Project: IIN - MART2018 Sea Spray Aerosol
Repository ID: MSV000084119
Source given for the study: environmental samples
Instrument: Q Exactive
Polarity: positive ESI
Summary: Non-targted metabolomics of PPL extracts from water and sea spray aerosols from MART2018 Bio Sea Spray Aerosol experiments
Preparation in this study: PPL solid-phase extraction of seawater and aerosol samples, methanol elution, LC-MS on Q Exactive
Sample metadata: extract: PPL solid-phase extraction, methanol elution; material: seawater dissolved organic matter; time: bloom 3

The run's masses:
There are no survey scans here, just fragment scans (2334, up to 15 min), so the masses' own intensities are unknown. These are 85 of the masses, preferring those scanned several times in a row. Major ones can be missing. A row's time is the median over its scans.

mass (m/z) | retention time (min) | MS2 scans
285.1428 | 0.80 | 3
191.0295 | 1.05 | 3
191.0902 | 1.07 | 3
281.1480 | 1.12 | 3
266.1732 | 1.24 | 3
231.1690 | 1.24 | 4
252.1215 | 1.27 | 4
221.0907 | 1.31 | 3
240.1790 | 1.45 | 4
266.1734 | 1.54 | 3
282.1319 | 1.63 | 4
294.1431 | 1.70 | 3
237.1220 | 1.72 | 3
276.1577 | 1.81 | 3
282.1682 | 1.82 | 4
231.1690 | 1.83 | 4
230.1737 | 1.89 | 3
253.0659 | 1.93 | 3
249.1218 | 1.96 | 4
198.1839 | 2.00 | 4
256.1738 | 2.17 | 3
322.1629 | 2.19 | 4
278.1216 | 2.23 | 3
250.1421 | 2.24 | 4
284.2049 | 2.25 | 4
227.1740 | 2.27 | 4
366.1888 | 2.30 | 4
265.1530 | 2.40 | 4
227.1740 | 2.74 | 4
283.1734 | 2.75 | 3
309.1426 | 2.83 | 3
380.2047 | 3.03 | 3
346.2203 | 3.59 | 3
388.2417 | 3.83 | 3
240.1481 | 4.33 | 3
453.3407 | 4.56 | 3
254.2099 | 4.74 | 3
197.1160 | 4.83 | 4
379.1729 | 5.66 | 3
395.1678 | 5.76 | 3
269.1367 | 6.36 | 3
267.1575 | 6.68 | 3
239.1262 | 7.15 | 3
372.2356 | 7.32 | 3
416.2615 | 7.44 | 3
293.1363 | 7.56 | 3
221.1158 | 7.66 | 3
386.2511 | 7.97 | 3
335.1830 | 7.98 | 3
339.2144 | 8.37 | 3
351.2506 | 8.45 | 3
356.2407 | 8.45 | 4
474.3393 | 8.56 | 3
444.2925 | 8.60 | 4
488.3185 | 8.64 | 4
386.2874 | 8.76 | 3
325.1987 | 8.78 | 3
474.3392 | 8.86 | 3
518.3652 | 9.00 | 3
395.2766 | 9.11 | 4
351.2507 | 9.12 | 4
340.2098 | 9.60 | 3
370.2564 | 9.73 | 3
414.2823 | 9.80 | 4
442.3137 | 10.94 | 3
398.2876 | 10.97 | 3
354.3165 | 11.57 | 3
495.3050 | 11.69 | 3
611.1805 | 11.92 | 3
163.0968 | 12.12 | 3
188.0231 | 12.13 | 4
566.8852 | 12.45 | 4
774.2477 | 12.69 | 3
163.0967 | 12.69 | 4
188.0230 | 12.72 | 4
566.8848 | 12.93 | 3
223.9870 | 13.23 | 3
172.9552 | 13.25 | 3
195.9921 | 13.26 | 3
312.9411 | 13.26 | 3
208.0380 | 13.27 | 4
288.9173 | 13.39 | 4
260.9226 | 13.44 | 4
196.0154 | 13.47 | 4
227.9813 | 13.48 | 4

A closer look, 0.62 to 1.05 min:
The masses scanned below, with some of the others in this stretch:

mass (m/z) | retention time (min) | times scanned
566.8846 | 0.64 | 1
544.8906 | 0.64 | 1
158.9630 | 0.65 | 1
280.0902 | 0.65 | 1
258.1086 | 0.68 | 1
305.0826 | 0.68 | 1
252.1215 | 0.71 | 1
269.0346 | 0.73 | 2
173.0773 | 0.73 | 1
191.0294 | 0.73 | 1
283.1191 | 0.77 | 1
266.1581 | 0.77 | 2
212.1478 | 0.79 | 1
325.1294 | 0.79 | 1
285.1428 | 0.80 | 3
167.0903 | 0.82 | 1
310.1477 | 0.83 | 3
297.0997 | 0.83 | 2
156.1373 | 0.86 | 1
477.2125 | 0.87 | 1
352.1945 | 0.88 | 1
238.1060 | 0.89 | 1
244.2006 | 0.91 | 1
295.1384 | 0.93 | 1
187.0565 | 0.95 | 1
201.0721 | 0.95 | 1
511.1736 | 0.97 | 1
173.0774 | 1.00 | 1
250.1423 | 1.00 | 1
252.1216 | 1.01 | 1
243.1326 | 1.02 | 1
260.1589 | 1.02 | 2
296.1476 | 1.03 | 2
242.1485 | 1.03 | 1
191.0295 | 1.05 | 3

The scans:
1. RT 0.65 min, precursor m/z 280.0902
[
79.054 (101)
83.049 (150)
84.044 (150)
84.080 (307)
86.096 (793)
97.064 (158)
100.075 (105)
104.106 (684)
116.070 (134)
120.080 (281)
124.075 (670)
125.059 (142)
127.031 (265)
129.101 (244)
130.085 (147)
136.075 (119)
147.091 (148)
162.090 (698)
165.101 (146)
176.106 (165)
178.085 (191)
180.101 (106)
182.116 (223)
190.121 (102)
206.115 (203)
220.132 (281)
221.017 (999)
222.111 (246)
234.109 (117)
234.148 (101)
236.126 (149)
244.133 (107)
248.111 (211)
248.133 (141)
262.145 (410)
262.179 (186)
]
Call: Tentatively Glycero-3-phosphocholine, C[N+](C)(C)CCOP(=O)([O-])OCC(O)CO (C8H20NO6P, [M+Na]+). Class: Glycerophospholipids.
Chance of each structure for C8H20NO6P [M+Na]+: Glycero-3-phosphocholine, C[N+](C)(C)CCOP(=O)([O-])OCC(O)CO 0.61; beta-glycerylphosphocholine, C[N+](C)(C)CCOP(=O)([O-])OC(CO)CO 0.16; none of these 0.23
Peak assignments: 79.054: C6H7+; 83.049: C5H7O+; 84.044: C4H6NO+; 84.080: C5H10N+; 86.096: C5H12N+; 97.064: C6H9O+; 100.075: C5H10NO+; 104.106: C5H14NO+; 116.070: C5H10NO2+; 120.080: C8H10N+; 124.075: C7H10NO+; 125.059: C7H9O2+; 130.085: C6H12NO2+; 136.075: C8H10NO+; 221.017: C5H11NaO6P+ (loss of C3H9N)

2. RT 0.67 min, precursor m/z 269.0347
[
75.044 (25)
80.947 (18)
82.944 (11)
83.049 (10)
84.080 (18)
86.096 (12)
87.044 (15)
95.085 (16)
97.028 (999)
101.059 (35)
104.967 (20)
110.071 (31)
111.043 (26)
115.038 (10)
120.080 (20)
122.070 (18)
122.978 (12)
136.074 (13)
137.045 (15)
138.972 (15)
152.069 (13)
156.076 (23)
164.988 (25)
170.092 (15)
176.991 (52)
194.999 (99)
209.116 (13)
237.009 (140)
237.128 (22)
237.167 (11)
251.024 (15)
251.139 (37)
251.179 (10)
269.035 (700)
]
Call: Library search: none. Ranked ion formulas (unconfirmed): C16H10ClO2+, score 0.62; C15H10O3P+, score 0.18. Neutral losses: CH4O to 237.009.

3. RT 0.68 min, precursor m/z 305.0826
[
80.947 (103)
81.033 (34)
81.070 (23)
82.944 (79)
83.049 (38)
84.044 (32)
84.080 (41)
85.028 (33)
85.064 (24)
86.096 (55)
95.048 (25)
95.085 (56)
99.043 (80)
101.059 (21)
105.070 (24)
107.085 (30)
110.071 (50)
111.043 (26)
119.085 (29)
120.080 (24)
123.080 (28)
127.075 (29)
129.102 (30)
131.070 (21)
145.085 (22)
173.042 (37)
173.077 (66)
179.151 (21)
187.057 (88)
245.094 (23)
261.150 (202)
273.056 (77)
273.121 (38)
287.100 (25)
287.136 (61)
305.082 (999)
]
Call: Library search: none. Formula: undetermined. Neutral losses: CH4O to 273.056, C5H8O4 to 173.042. Low-mass fragments fit 145.085 C7H13O3+, 131.070 C6H11O3+, 127.075 C7H11O2+, 123.080 C8H11O+, 119.085 C9H11+, 111.043 C6H7O2+, 110.071 C5H8N3+, 107.085 C8H11+, 105.070 C8H9+, 101.059 C5H9O2+, 99.043 C5H7O2+, 95.085 C7H11+, 95.048 C6H7O+, 86.096 C5H12N+, 85.064 C5H9O+, 85.028 C4H5O2+, 84.080 C5H10N+, 84.044 C4H6NO+, 83.049 C5H7O+, 81.070 C6H9+, 81.033 C5H5O+.

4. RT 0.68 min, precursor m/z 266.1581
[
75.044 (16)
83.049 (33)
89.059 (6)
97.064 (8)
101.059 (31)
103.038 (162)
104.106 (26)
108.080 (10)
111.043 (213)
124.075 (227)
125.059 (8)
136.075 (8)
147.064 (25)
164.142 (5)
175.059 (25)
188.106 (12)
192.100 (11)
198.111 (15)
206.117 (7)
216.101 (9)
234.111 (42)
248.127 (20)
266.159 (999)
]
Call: Likely formula C11H24NO6 ([M]+, ion C11H24NO6+).
Peak assignments: 75.044: C3H7O2+; 83.049: C5H7O+; 101.059: C5H9O2+; 103.038: C4H7O3+; 104.106: C5H14NO+; 108.080: C7H10N+; 111.043: C6H7O2+; 124.075: C7H10NO+; 147.064: C6H11O4+; 198.111: C10H16NO3+; 266.159: C11H24NO6+ precursor

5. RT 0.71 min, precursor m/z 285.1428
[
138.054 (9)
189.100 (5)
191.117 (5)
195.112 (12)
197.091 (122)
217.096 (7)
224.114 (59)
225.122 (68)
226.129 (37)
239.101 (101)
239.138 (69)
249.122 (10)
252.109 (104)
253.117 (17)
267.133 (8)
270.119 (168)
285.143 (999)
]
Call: Likely Palythene, CC=CNC1=C(OC)C(=NCC(=O)O)CC(O)(CO)C1 (C13H20N2O5, [M+H]+). Class: Carboxylic acids and derivatives.
Chance of each structure for C13H20N2O5 [M+H]+: Palythene, CC=CNC1=C(OC)C(=NCC(=O)O)CC(O)(CO)C1 0.76; none of these 0.24
Peak assignments: 138.054: C7H8NO2+; 195.112: C10H15N2O2+ (loss of C3H6O3); 197.091: C9H13N2O3+ (loss of C4H8O2); 217.096: C12H13N2O2+; 224.114: C11H16N2O3+•; 225.122: C11H17N2O3+ (*N=C1CC(O)(CO)CC(NC=CC)=C1OC); 226.129: C11H18N2O3+•; 239.101: C11H15N2O4+ (loss of C2H6O); 239.138: C12H19N2O3+ (loss of CH2O2); 249.122: C13H17N2O3+ (loss of 2 H2O); 252.109: C12H16N2O4+•; 253.117: C12H17N2O4+ (loss of CH4O); 267.133: C13H19N2O4+ (loss of H2O); 270.119: C12H18N2O5+•; 285.143: C13H21N2O5+ precursor

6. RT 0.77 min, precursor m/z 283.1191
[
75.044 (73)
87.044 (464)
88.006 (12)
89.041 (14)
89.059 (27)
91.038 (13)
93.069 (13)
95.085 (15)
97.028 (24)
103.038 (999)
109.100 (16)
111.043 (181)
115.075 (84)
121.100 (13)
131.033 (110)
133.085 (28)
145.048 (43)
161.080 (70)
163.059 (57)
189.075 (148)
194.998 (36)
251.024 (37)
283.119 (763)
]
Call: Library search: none. Ranked ion formulas (unconfirmed): C11H23O6S+, score 0.84. The first would be C11H22O6S as [M+H]+. Assuming C11H23O6S+: peaks explained: 189.075 C8H13O5+, 163.059 C6H11O5+, 161.080 C7H13O4+, 145.048 C6H9O4+, 131.033 C5H7O4+, 115.075 C6H11O2+, 111.043 C6H7O2+, 103.038 C4H7O3+, 87.044 C4H7O2+, 75.044 C3H7O2+.

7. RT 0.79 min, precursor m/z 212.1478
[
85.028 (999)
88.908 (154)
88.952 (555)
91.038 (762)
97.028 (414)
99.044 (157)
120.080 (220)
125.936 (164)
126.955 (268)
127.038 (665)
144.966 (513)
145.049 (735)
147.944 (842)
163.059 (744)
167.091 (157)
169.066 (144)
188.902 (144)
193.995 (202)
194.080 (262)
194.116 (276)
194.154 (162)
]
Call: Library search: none. Formula: undetermined. Neutral losses: C2H7N to 167.091. Low-mass fragments fit 167.091 C6H15O5+.

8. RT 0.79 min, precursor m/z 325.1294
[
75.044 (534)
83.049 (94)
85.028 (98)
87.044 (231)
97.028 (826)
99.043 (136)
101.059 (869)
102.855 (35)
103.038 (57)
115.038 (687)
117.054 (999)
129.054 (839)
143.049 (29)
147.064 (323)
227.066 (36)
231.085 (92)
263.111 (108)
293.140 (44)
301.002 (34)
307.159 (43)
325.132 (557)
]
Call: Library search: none. Ranked ion formulas (unconfirmed): C13H25O7S+, score 0.73; C15H22N2O4P+, score 0.23. The first would be C13H24O7S as [M+H]+. Assuming C13H25O7S+: fragments: 263.111 C11H19O7+, 231.085 C10H15O6+, 147.064 C6H11O4+, 129.054 C6H9O3+, 117.054 C5H9O3+, 115.038 C5H7O3+, 103.038 C4H7O3+, 101.059 C5H9O2+, 99.043 C5H7O2+, 97.028 C5H5O2+, 87.044 C4H7O2+, 85.028 C4H5O2+, 83.049 C5H7O+, 75.044 C3H7O2+.

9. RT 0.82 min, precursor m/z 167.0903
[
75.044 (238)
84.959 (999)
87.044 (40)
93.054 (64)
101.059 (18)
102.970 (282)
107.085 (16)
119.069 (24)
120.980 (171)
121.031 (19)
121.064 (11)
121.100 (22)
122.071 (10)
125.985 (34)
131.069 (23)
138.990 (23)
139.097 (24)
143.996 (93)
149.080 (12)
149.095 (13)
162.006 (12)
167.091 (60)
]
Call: Tentative composition C6H15O5+. This spectrum alone may not be enough to confirm it. Some main peaks are unassigned, so the spectrum may be mixed.

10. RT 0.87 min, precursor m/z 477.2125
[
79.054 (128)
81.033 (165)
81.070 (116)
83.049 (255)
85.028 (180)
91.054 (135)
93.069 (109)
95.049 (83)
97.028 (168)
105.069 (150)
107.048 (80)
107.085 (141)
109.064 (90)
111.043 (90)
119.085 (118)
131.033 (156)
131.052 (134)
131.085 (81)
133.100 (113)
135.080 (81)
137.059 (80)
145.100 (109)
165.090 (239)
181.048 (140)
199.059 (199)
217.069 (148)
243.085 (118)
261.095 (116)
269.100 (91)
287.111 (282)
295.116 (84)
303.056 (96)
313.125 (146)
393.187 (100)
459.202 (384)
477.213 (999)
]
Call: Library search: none. Ranked ion formulas (unconfirmed): C22H37O9S+, score 0.34. Neutral losses: H2O to 459.202. Low-mass fragments fit 165.090 C10H13O2+, 145.100 C11H13+, 135.080 C9H11O+, 133.100 C10H13+, 131.085 C10H11+, 131.033 C5H7O4+, 119.085 C9H11+, 111.043 C6H7O2+, 109.064 C7H9O+, 107.085 C8H11+, 107.048 C7H7O+, 105.069 C8H9+, 97.028 C5H5O2+, 95.049 C6H7O+, 93.069 C7H9+, 91.054 C7H7+, 85.028 C4H5O2+, 83.049 C5H7O+, 81.070 C6H9+, 81.033 C5H5O+, 79.054 C6H7+.

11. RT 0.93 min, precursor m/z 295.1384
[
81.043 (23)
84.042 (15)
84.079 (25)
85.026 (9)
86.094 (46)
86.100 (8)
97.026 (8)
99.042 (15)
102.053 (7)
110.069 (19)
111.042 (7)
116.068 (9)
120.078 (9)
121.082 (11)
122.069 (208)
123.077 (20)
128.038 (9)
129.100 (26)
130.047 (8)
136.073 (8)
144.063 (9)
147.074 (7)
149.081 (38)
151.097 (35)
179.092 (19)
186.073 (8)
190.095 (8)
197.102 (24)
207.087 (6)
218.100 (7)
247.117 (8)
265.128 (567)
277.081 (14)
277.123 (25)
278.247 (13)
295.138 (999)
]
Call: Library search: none. Formula: undetermined. Neutral losses: CH2O to 265.128. Low-mass fragments fit 151.097 C7H11N4+, 149.081 C7H9N4+.

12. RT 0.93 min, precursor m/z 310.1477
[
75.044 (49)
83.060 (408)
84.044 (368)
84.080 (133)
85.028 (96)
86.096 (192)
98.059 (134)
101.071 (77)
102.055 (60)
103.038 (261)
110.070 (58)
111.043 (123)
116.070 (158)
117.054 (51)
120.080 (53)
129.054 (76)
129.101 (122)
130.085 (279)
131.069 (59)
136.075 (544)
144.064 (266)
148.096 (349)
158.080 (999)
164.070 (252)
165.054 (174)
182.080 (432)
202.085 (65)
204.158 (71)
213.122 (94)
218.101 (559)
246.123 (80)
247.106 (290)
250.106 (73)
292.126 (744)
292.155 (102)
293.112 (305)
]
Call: Likely formula C12H23NO8 ([M+H]+, ion C12H24NO8+). A better scan would help confirm this.
Peak assignments: 75.044: C3H7O2+; 84.044: C4H6NO+; 84.080: C5H10N+; 85.028: C4H5O2+; 86.096: C5H12N+; 98.059: C5H8NO+; 102.055: C4H8NO2+; 103.038: C4H7O3+; 111.043: C6H7O2+; 116.070: C5H10NO2+; 117.054: C5H9O3+; 120.080: C8H10N+; 129.054: C6H9O3+; 130.085: C6H12NO2+; 131.069: C6H11O3+; 136.075: C8H10NO+; 144.064: C6H10NO3+; 148.096: C6H14NO3+; 158.080: C7H12NO3+; 164.070: C9H10NO2+; 165.054: C9H9O3+; 182.080: C9H12NO3+; 204.158: C10H22NO3+; 218.101: C9H16NO5+ (loss of C3H8O3)

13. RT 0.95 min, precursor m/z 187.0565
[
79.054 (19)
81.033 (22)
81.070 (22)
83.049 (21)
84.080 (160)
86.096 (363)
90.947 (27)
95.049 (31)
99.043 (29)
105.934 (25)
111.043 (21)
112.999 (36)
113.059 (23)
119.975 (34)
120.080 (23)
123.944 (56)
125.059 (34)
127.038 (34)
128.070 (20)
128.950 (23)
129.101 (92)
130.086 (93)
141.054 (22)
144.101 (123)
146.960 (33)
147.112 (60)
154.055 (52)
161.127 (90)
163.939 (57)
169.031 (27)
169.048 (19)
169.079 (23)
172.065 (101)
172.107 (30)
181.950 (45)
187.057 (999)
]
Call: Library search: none. Formula: undetermined.

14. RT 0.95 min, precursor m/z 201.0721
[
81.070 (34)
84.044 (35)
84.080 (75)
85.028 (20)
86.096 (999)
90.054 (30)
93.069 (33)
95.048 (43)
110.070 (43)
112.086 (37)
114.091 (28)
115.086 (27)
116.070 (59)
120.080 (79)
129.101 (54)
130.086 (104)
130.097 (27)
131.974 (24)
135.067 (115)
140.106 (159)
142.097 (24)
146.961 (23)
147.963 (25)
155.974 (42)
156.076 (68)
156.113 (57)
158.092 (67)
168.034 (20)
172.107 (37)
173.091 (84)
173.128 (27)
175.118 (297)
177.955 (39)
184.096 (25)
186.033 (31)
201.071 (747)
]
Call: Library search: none. Formula: undetermined. Low-mass fragments fit 156.076 C6H10N3O2+.

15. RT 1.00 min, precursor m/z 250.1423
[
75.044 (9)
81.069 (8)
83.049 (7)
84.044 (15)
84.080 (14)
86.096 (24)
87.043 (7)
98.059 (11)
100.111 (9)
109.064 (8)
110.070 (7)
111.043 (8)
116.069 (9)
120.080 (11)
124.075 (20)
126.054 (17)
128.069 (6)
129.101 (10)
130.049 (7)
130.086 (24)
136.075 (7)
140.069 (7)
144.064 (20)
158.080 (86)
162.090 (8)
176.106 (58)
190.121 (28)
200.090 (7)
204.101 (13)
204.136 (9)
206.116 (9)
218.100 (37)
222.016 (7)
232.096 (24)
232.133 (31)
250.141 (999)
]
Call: Ion formula C14H20NO3+; adduct and structure open.
Peak assignments: 75.044: C3H7O2+; 81.069: C6H9+; 83.049: C5H7O+; 84.044: C4H6NO+; 84.080: C5H10N+; 86.096: C5H12N+; 87.043: C4H7O2+; 98.059: C5H8NO+; 100.111: C6H14N+; 109.064: C7H9O+; 111.043: C6H7O2+; 116.069: C5H10NO2+; 120.080: C8H10N+; 124.075: C7H10NO+; 126.054: C6H8NO2+; 128.069: C6H10NO2+; 130.049: C5H8NO3+; 130.086: C6H12NO2+; 136.075: C8H10NO+; 140.069: C7H10NO2+; 144.064: C6H10NO3+; 158.080: C7H12NO3+ (loss of C7H8); 162.090: C10H12NO+ (loss of C4H8O2); 176.106: C11H14NO+ (loss of C3H6O2); 190.121: C12H16NO+ (loss of C2H4O2); 204.101: C12H14NO2+ (loss of C2H6O); 204.136: C13H18NO+ (loss of CH2O2); 206.116: C12H16NO2+ (loss of C2H4O); 232.133: C14H18NO2+ (loss of H2O); 250.141: C14H20NO3+ precursor

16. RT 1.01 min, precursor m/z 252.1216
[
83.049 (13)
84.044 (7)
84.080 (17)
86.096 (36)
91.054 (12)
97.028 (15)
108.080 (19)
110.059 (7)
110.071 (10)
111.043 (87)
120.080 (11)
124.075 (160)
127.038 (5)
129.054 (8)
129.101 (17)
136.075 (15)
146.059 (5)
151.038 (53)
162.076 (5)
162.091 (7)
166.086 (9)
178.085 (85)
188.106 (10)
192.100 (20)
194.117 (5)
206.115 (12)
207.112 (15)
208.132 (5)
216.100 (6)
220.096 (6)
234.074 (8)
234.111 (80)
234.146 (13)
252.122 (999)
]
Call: Ion formula C13H18NO4+; adduct and structure open.
Peak assignments: 83.049: C5H7O+; 84.044: C4H6NO+; 84.080: C5H10N+; 86.096: C5H12N+; 91.054: C7H7+; 97.028: C5H5O2+; 108.080: C7H10N+; 110.059: C6H8NO+; 111.043: C6H7O2+; 120.080: C8H10N+; 124.075: C7H10NO+; 129.054: C6H9O3+; 136.075: C8H10NO+; 151.038: C8H7O3+; 162.091: C10H12NO+ (loss of C3H6O3); 166.086: C9H12NO2+ (loss of C4H6O2); 178.085: C10H12NO2+ (loss of C3H6O2); 188.106: C12H14NO+ (loss of CH2O2 + H2O); 192.100: C11H14NO2+ (loss of C2H4O2); 206.115: C12H16NO2+ (loss of CH2O2); 234.111: C13H16NO3+ (loss of H2O); 252.122: C13H18NO4+ precursor

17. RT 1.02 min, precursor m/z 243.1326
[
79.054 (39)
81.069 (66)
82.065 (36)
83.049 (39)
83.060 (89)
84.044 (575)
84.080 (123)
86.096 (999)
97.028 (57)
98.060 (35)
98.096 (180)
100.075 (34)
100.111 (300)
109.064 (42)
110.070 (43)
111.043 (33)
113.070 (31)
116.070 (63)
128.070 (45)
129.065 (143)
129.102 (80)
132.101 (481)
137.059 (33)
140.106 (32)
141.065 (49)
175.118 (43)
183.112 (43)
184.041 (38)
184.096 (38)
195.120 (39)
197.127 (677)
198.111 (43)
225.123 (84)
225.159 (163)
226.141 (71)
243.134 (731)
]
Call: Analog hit: Pyroglutamylvaline | CC(C)C(NC(=O)C1CCC(=O)N1)C(=O)O | [M+H]+ | delta +14.0157 | +CH2. (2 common, 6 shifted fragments) Formula C11H18N2O4, [M+H]+. Treat the relationship as a lead only.
Peak assignments: 84.044: C4H6NO+; 84.080: C5H10N+; 86.096: C5H12N+; 98.060: C5H8NO+; 100.075: C5H10NO+; 100.111: C6H14N+; 116.070: C5H10NO2+; 129.065: C5H9N2O2+; 132.101: C6H14NO2+; 183.112: C9H15N2O2+ (loss of C2H4O2); 197.127: C10H17N2O2+ (loss of CH2O2); 225.123: C11H17N2O3+ (loss of H2O); 243.134: C11H19N2O4+ precursor

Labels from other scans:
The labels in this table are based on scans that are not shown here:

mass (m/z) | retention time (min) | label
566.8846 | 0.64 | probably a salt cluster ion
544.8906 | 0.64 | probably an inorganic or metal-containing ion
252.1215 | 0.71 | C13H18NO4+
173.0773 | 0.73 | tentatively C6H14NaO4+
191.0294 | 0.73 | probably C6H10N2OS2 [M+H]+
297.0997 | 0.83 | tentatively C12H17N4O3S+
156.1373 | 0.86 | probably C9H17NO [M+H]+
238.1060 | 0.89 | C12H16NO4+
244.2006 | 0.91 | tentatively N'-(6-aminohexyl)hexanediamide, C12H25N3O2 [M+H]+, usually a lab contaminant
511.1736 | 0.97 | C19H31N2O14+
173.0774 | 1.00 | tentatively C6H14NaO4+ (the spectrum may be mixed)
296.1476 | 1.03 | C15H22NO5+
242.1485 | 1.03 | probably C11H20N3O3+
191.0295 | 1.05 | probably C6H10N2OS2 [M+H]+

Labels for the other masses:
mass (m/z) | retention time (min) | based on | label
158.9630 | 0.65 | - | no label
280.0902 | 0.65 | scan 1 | tentatively Glycero-3-phosphocholine, C8H20NO6P [M+Na]+
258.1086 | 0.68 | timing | probably [M+H]+ of the molecule that gives 280.0902 (tentatively Glycero-3-phosphocholine)
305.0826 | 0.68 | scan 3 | no label
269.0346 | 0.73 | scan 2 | no label
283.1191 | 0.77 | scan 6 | no label
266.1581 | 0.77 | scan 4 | probably C11H24NO6 [M]+
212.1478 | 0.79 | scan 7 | no label
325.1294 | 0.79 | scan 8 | no label
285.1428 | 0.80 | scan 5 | likely Palythene, C13H20N2O5 [M+H]+
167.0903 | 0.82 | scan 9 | tentatively C6H15O5+ (the spectrum may be mixed)
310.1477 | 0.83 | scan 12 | probably C12H23NO8 [M+H]+
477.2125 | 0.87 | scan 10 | no label
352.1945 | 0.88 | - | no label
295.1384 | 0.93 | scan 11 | no label
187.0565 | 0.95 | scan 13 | no label
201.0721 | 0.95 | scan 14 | no label
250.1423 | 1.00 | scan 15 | C14H20NO3+
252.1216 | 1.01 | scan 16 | C13H18NO4+
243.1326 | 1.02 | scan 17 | probably C11H18N2O4 [M+H]+
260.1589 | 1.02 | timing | probably [M+NH4]+ of the molecule that gives 243.1326 (C11H18N2O4)

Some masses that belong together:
- At 0.65 min, 2 masses probably come from one molecule, tentatively Glycero-3-phosphocholine (C8H20NO6P): 280.0902 [M+Na]+ and 258.1086 [M+H]+.
- At 1.02 min, 2 masses probably come from one molecule, C11H18N2O4: 243.1326 [M+H]+ and 260.1589 [M+NH4]+.